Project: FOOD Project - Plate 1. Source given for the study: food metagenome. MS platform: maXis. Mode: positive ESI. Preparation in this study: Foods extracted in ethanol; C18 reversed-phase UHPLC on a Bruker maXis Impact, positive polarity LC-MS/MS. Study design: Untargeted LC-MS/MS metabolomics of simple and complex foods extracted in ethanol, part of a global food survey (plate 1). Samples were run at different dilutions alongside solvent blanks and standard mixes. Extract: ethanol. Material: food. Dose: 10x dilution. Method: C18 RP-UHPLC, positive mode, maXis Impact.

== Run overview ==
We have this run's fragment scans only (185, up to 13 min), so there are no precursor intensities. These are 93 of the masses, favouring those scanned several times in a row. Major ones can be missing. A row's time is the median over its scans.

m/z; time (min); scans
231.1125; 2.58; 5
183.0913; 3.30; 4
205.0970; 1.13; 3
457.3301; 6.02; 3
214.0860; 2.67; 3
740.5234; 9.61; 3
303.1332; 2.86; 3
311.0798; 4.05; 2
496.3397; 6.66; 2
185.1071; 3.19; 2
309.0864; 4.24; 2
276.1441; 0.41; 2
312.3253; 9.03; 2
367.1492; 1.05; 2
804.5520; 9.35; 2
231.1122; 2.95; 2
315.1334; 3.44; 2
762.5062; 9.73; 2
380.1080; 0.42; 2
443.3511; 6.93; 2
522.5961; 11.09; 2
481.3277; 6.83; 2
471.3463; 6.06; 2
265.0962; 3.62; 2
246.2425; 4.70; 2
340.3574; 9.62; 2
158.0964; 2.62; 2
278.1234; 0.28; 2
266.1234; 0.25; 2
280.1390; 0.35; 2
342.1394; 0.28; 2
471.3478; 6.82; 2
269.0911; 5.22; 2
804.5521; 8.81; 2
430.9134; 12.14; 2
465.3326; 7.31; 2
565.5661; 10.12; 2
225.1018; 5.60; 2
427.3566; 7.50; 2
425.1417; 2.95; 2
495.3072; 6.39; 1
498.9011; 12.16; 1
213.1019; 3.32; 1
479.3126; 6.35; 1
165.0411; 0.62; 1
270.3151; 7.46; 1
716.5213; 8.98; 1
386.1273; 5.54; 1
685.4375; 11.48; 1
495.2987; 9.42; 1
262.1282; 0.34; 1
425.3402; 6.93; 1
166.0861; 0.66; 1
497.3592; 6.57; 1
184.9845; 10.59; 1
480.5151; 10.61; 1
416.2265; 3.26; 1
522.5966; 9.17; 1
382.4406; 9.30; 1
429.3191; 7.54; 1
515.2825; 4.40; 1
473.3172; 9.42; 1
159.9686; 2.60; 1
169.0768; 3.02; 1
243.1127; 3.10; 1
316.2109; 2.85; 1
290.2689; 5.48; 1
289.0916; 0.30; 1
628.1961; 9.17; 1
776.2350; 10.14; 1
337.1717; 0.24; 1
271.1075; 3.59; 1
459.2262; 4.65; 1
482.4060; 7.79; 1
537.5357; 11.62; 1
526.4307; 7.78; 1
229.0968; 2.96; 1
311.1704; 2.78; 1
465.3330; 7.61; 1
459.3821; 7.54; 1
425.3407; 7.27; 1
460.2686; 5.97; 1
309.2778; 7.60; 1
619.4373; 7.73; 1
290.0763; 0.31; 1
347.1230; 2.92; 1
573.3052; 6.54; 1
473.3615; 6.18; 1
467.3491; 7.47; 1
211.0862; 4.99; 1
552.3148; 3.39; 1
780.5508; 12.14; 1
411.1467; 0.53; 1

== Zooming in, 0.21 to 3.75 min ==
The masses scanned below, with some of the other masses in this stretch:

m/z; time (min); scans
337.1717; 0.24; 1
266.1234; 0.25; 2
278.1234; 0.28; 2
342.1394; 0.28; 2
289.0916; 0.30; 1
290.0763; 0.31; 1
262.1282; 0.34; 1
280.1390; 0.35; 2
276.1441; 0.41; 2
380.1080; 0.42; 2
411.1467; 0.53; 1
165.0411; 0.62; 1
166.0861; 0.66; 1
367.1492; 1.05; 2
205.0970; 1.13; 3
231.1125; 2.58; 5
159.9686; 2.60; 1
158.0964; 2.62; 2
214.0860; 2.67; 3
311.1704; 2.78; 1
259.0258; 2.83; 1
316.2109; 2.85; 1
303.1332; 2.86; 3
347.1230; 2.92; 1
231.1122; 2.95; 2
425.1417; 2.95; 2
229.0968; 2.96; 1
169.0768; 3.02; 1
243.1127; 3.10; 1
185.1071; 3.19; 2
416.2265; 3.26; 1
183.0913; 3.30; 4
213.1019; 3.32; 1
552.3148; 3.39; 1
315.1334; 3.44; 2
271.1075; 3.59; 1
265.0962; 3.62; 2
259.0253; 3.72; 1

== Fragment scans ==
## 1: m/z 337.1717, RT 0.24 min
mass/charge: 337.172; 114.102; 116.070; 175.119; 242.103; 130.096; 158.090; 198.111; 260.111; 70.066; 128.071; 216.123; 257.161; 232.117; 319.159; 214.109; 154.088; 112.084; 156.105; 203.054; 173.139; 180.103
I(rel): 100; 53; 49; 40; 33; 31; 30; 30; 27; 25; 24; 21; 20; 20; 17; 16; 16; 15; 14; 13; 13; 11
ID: Ion formula probably C12H25N4O7+. Likely class: Carboxylic acids and derivatives.
Annotated peaks:
114.102: C5H12N3+
116.070: C5H10NO2+
128.071: C6H10NO2+
173.139: C7H17N4O+ (loss of C5H8O6)
175.119: C6H15N4O2+ (loss of C6H10O5)
198.111: C8H14N4O2+•
203.054: C6H9N3O5+•
216.123: C10H18NO4+ (loss of C2H7N3O3)
242.103: C11H16NO5+
257.161: C11H21N4O3+ (loss of CH4O4)
260.111: C9H16N4O5+•
337.172: precursor

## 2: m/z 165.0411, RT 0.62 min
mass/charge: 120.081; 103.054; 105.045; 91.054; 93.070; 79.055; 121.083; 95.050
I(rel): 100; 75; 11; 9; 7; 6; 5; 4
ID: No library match. No confident formula. Low-mass fragments fit 91.054 C7H7+.

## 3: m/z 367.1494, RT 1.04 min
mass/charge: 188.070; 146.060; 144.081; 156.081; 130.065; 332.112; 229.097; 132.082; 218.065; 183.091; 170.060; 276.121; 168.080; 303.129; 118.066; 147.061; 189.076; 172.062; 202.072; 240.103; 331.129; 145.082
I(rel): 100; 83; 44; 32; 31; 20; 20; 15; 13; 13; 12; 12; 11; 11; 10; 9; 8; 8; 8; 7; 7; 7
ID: Level 3: C17H22N2O7 | [M+H]+ | 1-beta-D-Glucopyranosyl-L-tryptophan or isomer | NC(Cc1cn(C2OC(CO)C(O)C(O)C2O)c2ccccc12)C(=O)O.
Annotated peaks:
118.066: C8H8N+
130.065: C9H8N+
144.081: C10H10N+
146.060: C9H8NO+
156.081: C11H10N+
168.080: C12H10N+ (loss of C5H13NO7)
170.060: C11H8NO+ (loss of C6H15NO6)
183.091: C12H11N2+ (loss of C5H12O7)
188.070: C11H10NO2+ (loss of C6H13NO5)
218.065: C8H12NO6+ (loss of C9H11NO)
229.097: C13H13N2O2+ (loss of C4H10O5)
240.103: C15H14NO2+
332.112: C17H18NO6+ (loss of H2O + NH3)

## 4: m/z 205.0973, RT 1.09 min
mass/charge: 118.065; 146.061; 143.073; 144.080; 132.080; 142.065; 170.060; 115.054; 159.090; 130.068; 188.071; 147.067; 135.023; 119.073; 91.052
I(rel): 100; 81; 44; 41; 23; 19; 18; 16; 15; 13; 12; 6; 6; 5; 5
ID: Putatively Tryptophan (C11H12N2O2, [M+H]+): NC(Cc1c[nH]c2ccccc12)C(=O)O. Belongs to Organoheterocyclic compounds / Indoles and derivatives.
Annotated peaks:
115.054: C9H7+ (loss of C2H6N2O2)
118.065: C8H8N+ (*c1c[nH]c2ccccc12)
132.080: C9H10N+ (*Cc1c[nH]c2ccccc12)
142.065: C10H8N+ (loss of CH5NO2)
143.073: C10H9N+•
144.080: C10H10N+ (loss of CH3NO2)
146.061: C9H8NO+ (loss of C2H5NO)
170.060: C11H8NO+ (loss of H2O + NH3)
188.071: C11H10NO2+ (loss of NH3)

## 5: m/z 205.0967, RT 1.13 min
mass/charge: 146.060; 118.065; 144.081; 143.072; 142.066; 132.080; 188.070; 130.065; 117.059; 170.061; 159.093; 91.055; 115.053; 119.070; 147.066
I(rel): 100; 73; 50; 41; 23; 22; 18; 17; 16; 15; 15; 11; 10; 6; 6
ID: Tryptophan, C11H12N2O2, [M+H]+, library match (level 2). SMILES NC(Cc1c[nH]c2ccccc12)C(=O)O.
Annotated peaks:
91.055: C7H7+ (loss of C4H6N2O2)
118.065: C8H8N+ (*c1c[nH]c2ccccc12)
130.065: C9H8N+ indolylmethyl (quinolinium)
132.080: C9H10N+ (*Cc1c[nH]c2ccccc12)
142.066: C10H8N+ (loss of CH5NO2)
143.072: C10H9N+•
144.081: C10H10N+ (loss of CH3NO2)
146.060: C9H8NO+ (loss of C2H5NO)
170.061: C11H8NO+ (loss of H2O + NH3)
188.070: C11H10NO2+ (loss of NH3)

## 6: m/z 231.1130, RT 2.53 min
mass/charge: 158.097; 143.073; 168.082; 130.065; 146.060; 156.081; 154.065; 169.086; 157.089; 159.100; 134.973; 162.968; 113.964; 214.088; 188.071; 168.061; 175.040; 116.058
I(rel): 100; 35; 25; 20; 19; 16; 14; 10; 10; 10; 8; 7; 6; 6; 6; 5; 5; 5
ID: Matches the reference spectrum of Tetrahydroharman-3-carboxylic acid. Formula C13H14N2O2, ion [M+H]+, structure CC1NC(C(=O)O)Cc2c1[nH]c1ccccc21.
Annotated peaks:
130.065: C9H8N+ indolylmethyl (quinolinium)
143.073: C10H9N+•
146.060: C9H8NO+ (loss of C4H7NO)
154.065: C11H8N+ (loss of C2H7NO2)
156.081: C11H10N+ (loss of C2H5NO2)
158.097: C11H12N+ (loss of C2H3NO2)
188.071: C11H10NO2+ (loss of C2H5N)

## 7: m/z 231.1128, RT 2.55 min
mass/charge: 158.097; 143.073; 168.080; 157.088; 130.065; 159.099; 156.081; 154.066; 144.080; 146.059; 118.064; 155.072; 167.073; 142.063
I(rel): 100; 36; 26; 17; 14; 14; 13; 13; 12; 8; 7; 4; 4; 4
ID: Tetrahydroharman-3-carboxylic acid, C13H14N2O2, [M+H]+, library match (level 2). SMILES CC1NC(C(=O)O)Cc2c1[nH]c1ccccc21. Compound class: Alkaloids and derivatives > Harmala alkaloids.
Annotated peaks:
118.064: C8H8N+ (loss of C5H7NO2)
130.065: C9H8N+ indolylmethyl (quinolinium)
143.073: C10H9N+•
144.080: C10H10N+ (loss of C3H5NO2)
146.059: C9H8NO+ (loss of C4H7NO)
154.066: C11H8N+ (loss of C2H7NO2)
156.081: C11H10N+ (loss of C2H5NO2)
157.088: C11H11N+•
158.097: C11H12N+ (loss of C2H3NO2)
168.080: C12H10N+ (loss of CH5NO2)

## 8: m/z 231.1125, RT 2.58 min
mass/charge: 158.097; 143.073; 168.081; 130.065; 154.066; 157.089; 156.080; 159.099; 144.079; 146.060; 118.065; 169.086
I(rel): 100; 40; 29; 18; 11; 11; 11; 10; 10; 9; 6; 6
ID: Putatively Tetrahydroharman-3-carboxylic acid (C13H14N2O2, [M+H]+): CC1NC(C(=O)O)Cc2c1[nH]c1ccccc21. Class: Harmala alkaloids.
Annotated peaks:
118.065: C8H8N+ (loss of C5H7NO2)
130.065: C9H8N+ indolylmethyl (quinolinium)
143.073: C10H9N+•
146.060: C9H8NO+ (loss of C4H7NO)
156.080: C11H10N+ (loss of C2H5NO2)
157.089: C11H11N+•
158.097: C11H12N+ (loss of C2H3NO2)
168.081: C12H10N+ (loss of CH5NO2)

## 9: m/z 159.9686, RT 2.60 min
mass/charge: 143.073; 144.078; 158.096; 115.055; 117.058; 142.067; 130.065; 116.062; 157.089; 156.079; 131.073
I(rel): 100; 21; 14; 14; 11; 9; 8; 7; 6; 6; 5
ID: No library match. No confident formula.

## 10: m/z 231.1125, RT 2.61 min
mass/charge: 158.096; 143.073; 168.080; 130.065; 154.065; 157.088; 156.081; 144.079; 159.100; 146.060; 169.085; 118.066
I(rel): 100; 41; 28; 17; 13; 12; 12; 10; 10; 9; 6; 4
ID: C13H14N2O2, seen as [M+H]+. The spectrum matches Tetrahydroharman-3-carboxylic acid, c1ccc2[nH]c3c(c2c1)CC(C(=O)O)NC3C (MSI level 2).
Annotated peaks:
118.066: C8H8N+ (loss of C5H7NO2)
130.065: C9H8N+ indolylmethyl (quinolinium)
143.073: C10H9N+•
146.060: C9H8NO+ (loss of C4H7NO)
154.065: C11H8N+ (loss of C2H7NO2)
156.081: C11H10N+ (loss of C2H5NO2)
157.088: C11H11N+•
158.096: C11H12N+ (loss of C2H3NO2)
168.080: C12H10N+ (loss of CH5NO2)

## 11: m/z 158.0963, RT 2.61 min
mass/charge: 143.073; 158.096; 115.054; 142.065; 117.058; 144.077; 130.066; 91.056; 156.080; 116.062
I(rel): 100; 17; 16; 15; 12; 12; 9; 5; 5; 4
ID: The ion is C11H12N+. Possibly formed in the source.
Annotated peaks:
115.054: C9H7+ (loss of C2H5N)
117.058: C8H7N+•
130.066: C9H8N+ (loss of C2H4)
142.065: C10H8N+ (loss of CH4)
143.073: C10H9N+•
158.096: precursor

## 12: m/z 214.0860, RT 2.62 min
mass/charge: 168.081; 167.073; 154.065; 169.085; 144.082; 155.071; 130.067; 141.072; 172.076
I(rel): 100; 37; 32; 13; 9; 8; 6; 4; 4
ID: C13H12NO2+; most likely C13H11NO2 as [M+H]+. No structure assigned.
Annotated peaks:
154.065: C11H8N+ (loss of C2H4O2)
167.073: C12H9N+•
168.081: C12H10N+ (loss of CH2O2)
172.076: C11H10NO+ (loss of C2H2O)
Possible structures for C13H11NO2 [M+H]+ (probability):
0.07 5-(1H-indol-3-yl)penta-2,4-dienoic acid, O=C(O)C=CC=Cc1c[nH]c2ccccc12
0.05 2-(3H-pyrrolo[1,2-a]indol-3-yl)acetic acid, O=C(O)CC1C=Cn2c1cc1ccccc12
0.88 other

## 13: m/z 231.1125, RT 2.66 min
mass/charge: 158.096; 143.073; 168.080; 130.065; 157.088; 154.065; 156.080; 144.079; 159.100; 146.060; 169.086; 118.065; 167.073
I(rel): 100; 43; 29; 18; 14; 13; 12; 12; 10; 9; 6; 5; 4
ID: Tetrahydroharman-3-carboxylic acid, C13H14N2O2, [M+H]+, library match (level 2). SMILES CC1NC(C(=O)O)Cc2c1[nH]c1ccccc21. Belongs to Alkaloids and derivatives > Harmala alkaloids.
Annotated peaks:
118.065: C8H8N+ (loss of C5H7NO2)
130.065: C9H8N+ indolylmethyl (quinolinium)
143.073: C10H9N+•
146.060: C9H8NO+ (loss of C4H7NO)
154.065: C11H8N+ (loss of C2H7NO2)
156.080: C11H10N+ (loss of C2H5NO2)
157.088: C11H11N+•
158.096: C11H12N+ (loss of C2H3NO2)
168.080: C12H10N+ (loss of CH5NO2)

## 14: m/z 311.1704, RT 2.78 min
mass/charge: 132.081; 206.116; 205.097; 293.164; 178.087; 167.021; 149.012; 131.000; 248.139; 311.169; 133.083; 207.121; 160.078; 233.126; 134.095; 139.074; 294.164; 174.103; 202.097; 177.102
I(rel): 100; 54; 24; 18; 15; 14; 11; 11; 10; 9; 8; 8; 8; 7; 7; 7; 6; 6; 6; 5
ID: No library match. Formula candidates: C14H23N4O4+, score 0.65. If right, neutral C14H22N4O4, [M+H]+. If C14H23N4O4+: peaks explained: 248.139 C13H18N3O2+, 205.097 C11H13N2O2+, 202.097 C11H12N3O+, 178.087 C10H12NO2+, 177.102 C10H13N2O+, 139.074 C8H11O2+, 132.081 C9H10N+.

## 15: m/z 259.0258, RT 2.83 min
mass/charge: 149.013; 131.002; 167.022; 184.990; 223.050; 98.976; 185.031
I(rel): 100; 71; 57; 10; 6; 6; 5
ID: Likely metal adduct ion.

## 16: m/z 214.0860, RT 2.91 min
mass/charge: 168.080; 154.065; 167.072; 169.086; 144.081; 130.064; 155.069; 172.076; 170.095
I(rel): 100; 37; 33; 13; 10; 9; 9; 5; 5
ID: C13H12NO2+; most likely C13H11NO2 as [M+H]+. No structure assigned.
Annotated peaks:
144.081: C10H10N+ (loss of C3H2O2)
154.065: C11H8N+ (loss of C2H4O2)
167.072: C12H9N+•
168.080: C12H10N+ (loss of CH2O2)
172.076: C11H10NO+ (loss of C2H2O)
Possible structures for C13H11NO2 [M+H]+ (probability):
0.07 5-(1H-indol-3-yl)penta-2,4-dienoic acid, O=C(O)C=CC=Cc1c[nH]c2ccccc12
0.05 2-(3H-pyrrolo[1,2-a]indol-3-yl)acetic acid, O=C(O)CC1C=Cn2c1cc1ccccc12
0.88 other

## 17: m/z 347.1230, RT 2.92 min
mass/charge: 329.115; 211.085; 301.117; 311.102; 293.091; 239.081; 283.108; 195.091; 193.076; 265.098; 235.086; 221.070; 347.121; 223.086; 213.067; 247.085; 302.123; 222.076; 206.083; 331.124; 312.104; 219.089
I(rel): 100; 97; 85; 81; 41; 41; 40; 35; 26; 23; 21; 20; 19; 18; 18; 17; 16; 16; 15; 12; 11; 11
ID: C17H19N2O6+; most likely C17H18N2O6 as [M+H]+. No structure assigned.
Annotated peaks:
193.076: C13H9N2+ (loss of C4H10O6)
195.091: C13H11N2+ (loss of C4H8O6)
206.083: C14H10N2+•
219.089: C12H13NO3+•
221.070: C14H9N2O+
222.076: C11H12NO4+ (loss of C6H7NO2)
223.086: C14H11N2O+ (loss of C3H8O5)
235.086: C15H11N2O+
239.081: C14H11N2O2+ (loss of C3H8O4)
247.085: C13H13NO4+•
265.098: C16H13N2O2+
283.108: C16H15N2O3+ (loss of CH2O2 + H2O)
293.091: C17H13N2O3+ (loss of 3 H2O)
301.117: C16H17N2O4+ (loss of CH2O2)
311.102: C17H15N2O4+ (loss of 2 H2O)
347.121: precursor
Possible structures for C17H18N2O6 [M+H]+ (probability):
0.14 O=C(O)c1cc2c([nH]c3ccccc32)c(C(O)CC(O)C(O)CO)n1 (in silico)
0.86 other

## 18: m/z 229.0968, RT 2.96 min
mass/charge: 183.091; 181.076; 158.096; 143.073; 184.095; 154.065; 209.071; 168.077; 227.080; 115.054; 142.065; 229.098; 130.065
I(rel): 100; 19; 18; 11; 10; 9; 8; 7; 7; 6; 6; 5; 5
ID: Tentatively CC1=NC(C(=O)O)Cc2c1[nH]c1ccccc21 (C13H12N2O2, [M+H]+).
Annotated peaks:
115.054: C9H7+ (loss of C4H6N2O2)
130.065: C9H8N+ (loss of C4H5NO2)
142.065: C10H8N+ (loss of C3H5NO2)
143.073: C10H9N+•
154.065: C11H8N+ (loss of C2H5NO2)
158.096: C11H12N+ (loss of C2HNO2)
181.076: C12H9N2+ (loss of CH4O2)
183.091: C12H11N2+ (loss of CH2O2)
229.098: precursor
Possible structures for C13H12N2O2 [M+H]+ (probability):
0.66 CC1=NC(C(=O)O)Cc2c1[nH]c1ccccc21
0.34 other

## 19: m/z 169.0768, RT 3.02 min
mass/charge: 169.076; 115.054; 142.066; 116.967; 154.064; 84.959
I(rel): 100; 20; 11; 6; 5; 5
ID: C11H9N2+; most likely C11H8N2 as [M+H]+. No structure assigned.
Annotated peaks:
115.054: C9H7+ (loss of C2H2N2)
142.066: C10H8N+ (loss of HCN)
169.076: precursor
Possible structures for C11H8N2 [M+H]+ (probability):
0.10 Norharman, c1ccc2c(c1)[nH]c1cnccc12
0.06 Carboline, c1ccc2c(c1)[nH]c1ncccc12
0.84 other

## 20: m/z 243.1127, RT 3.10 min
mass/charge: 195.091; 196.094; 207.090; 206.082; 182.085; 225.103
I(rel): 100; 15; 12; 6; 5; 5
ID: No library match. Formula candidates: C14H15N2O2+, score 0.93. If right, neutral C14H14N2O2, [M+H]+. If C14H15N2O2+: assigned ions: 225.103 C14H13N2O+, 195.091 C13H11N2+.

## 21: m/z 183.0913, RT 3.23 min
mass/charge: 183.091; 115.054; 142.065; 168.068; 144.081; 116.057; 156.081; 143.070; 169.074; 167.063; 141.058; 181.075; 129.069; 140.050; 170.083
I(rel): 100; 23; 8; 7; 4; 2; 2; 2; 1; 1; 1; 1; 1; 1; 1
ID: The ion is C12H11N2+. Likely class: Harmala alkaloids.
Annotated peaks:
115.054: C9H7+ (loss of C3H4N2)
129.069: C10H9+ (loss of C2H2N2)
140.050: C10H6N+ (loss of C2H5N)
142.065: C10H8N+ (loss of C2H3N)
144.081: C10H10N+ (loss of C2HN)
156.081: C11H10N+ (loss of HCN)
168.068: C11H8N2+•
183.091: precursor

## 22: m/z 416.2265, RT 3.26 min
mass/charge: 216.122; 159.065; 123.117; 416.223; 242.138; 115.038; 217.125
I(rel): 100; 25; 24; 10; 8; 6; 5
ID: Ion formula probably C20H34NO8+.

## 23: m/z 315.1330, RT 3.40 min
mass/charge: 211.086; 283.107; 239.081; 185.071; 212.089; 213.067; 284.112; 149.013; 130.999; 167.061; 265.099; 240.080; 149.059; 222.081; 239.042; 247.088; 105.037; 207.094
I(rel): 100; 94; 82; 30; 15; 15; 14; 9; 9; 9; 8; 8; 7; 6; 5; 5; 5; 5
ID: C17H19N2O4+; most likely C17H18N2O4 as [M+H]+. No structure assigned. Likely class: Harmala alkaloids.
Annotated peaks:
149.059: C9H9O2+ (loss of C8H10N2O2)
167.061: C11H7N2+ (loss of C6H12O4)
185.071: C11H9N2O+ (loss of C6H10O3)
211.086: C13H11N2O+ (loss of C4H8O3)
213.067: C12H9N2O2+ (loss of C5H10O2)
239.081: C14H11N2O2+ (loss of C3H8O2)
247.088: C16H11N2O+
283.107: C16H15N2O3+ (loss of CH4O)
Possible structures for C17H18N2O4 [M+H]+ (probability):
0.18 COC(CC(=O)c1nccc2c1[nH]c1ccccc12)C(O)CO (in silico)
0.82 other

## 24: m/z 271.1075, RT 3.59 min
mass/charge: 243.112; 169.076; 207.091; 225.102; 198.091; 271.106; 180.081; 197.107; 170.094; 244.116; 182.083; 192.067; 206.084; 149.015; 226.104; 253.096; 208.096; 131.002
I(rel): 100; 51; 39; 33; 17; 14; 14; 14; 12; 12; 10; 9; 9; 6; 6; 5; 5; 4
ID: Probably not a sample metabolite as such: calcium adduct ion, CaC9H19N4O3+.

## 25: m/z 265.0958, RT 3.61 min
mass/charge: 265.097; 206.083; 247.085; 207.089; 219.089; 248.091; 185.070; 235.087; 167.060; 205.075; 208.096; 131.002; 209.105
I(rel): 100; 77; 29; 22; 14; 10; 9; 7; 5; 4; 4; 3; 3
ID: [M+H]+ of C16H12N2O2, probably Perlolyrine, OCc1ccc(-c2nccc3c2[nH]c2ccccc23)o1.
Annotated peaks:
167.060: C11H7N2+ (*c1nccc2c1[nH]c1ccccc12)
185.070: C11H9N2O+ (loss of C5H4O)
205.075: C14H9N2+ (loss of C2H4O2)
206.083: C14H10N2+•
235.087: C15H11N2O+ (loss of CH2O)
247.085: C16H11N2O+ (loss of H2O)
265.097: precursor
Possible structures for C16H12N2O2 [M+H]+ (probability):
0.74 Perlolyrine, OCc1ccc(-c2nccc3c2[nH]c2ccccc23)o1
0.26 other

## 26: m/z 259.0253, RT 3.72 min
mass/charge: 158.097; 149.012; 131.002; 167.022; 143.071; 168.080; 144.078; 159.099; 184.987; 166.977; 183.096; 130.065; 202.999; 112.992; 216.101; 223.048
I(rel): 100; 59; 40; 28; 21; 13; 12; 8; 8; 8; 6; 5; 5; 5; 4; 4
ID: Likely metal adduct ion. This scan alone may not settle the call.

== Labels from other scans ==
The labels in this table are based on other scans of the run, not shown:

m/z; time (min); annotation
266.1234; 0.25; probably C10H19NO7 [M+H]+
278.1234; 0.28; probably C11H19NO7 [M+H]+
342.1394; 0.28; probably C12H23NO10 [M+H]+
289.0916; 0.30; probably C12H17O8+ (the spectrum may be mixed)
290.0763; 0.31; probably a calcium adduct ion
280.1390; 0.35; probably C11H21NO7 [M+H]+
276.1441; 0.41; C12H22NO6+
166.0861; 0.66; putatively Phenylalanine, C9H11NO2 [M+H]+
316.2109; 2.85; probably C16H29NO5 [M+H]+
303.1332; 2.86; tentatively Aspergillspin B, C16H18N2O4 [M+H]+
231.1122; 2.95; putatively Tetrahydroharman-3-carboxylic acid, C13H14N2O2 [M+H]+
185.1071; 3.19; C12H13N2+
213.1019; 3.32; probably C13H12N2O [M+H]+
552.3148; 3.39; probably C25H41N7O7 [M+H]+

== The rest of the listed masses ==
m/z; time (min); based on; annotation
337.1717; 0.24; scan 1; tentatively C12H25N4O7+
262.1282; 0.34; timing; probably [M+H-H2O]+ of the molecule that gives 280.1390 (C11H21NO7)
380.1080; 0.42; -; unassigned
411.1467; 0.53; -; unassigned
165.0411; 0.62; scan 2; unassigned
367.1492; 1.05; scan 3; tentatively 1-beta-D-Glucopyranosyl-L-tryptophan or an isomer, C17H22N2O7 [M+H]+
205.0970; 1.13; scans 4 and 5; putatively Tryptophan, C11H12N2O2 [M+H]+
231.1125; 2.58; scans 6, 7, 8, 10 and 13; putatively Tetrahydroharman-3-carboxylic acid, C13H14N2O2 [M+H]+
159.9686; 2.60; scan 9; unassigned
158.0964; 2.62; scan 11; C11H12N+
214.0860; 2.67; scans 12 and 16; probably C13H11NO2 [M+H]+
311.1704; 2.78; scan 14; unassigned
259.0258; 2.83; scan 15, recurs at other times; probably a metal adduct ion (perhaps background, or a peak's tail)
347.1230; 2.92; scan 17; probably C17H18N2O6 [M+H]+
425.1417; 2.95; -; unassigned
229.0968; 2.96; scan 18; tentatively CC1=NC(C(=O)O)Cc2c1[nH]c1ccccc21, C13H12N2O2 [M+H]+
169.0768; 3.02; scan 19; probably C11H8N2 [M+H]+
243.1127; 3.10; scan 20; unassigned
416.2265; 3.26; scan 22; tentatively C20H34NO8+
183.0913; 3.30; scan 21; C12H11N2+
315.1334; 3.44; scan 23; probably C17H18N2O4 [M+H]+
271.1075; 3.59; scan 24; probably a calcium adduct ion
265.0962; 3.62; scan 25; likely Perlolyrine, C16H12N2O2 [M+H]+
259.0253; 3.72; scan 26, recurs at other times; probably a metal adduct ion (perhaps background, or a peak's tail)

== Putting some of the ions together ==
- At 0.35 min, 2 masses probably come from one molecule, C11H21NO7: 280.1390 [M+H]+ and 262.1282 [M+H-H2O]+.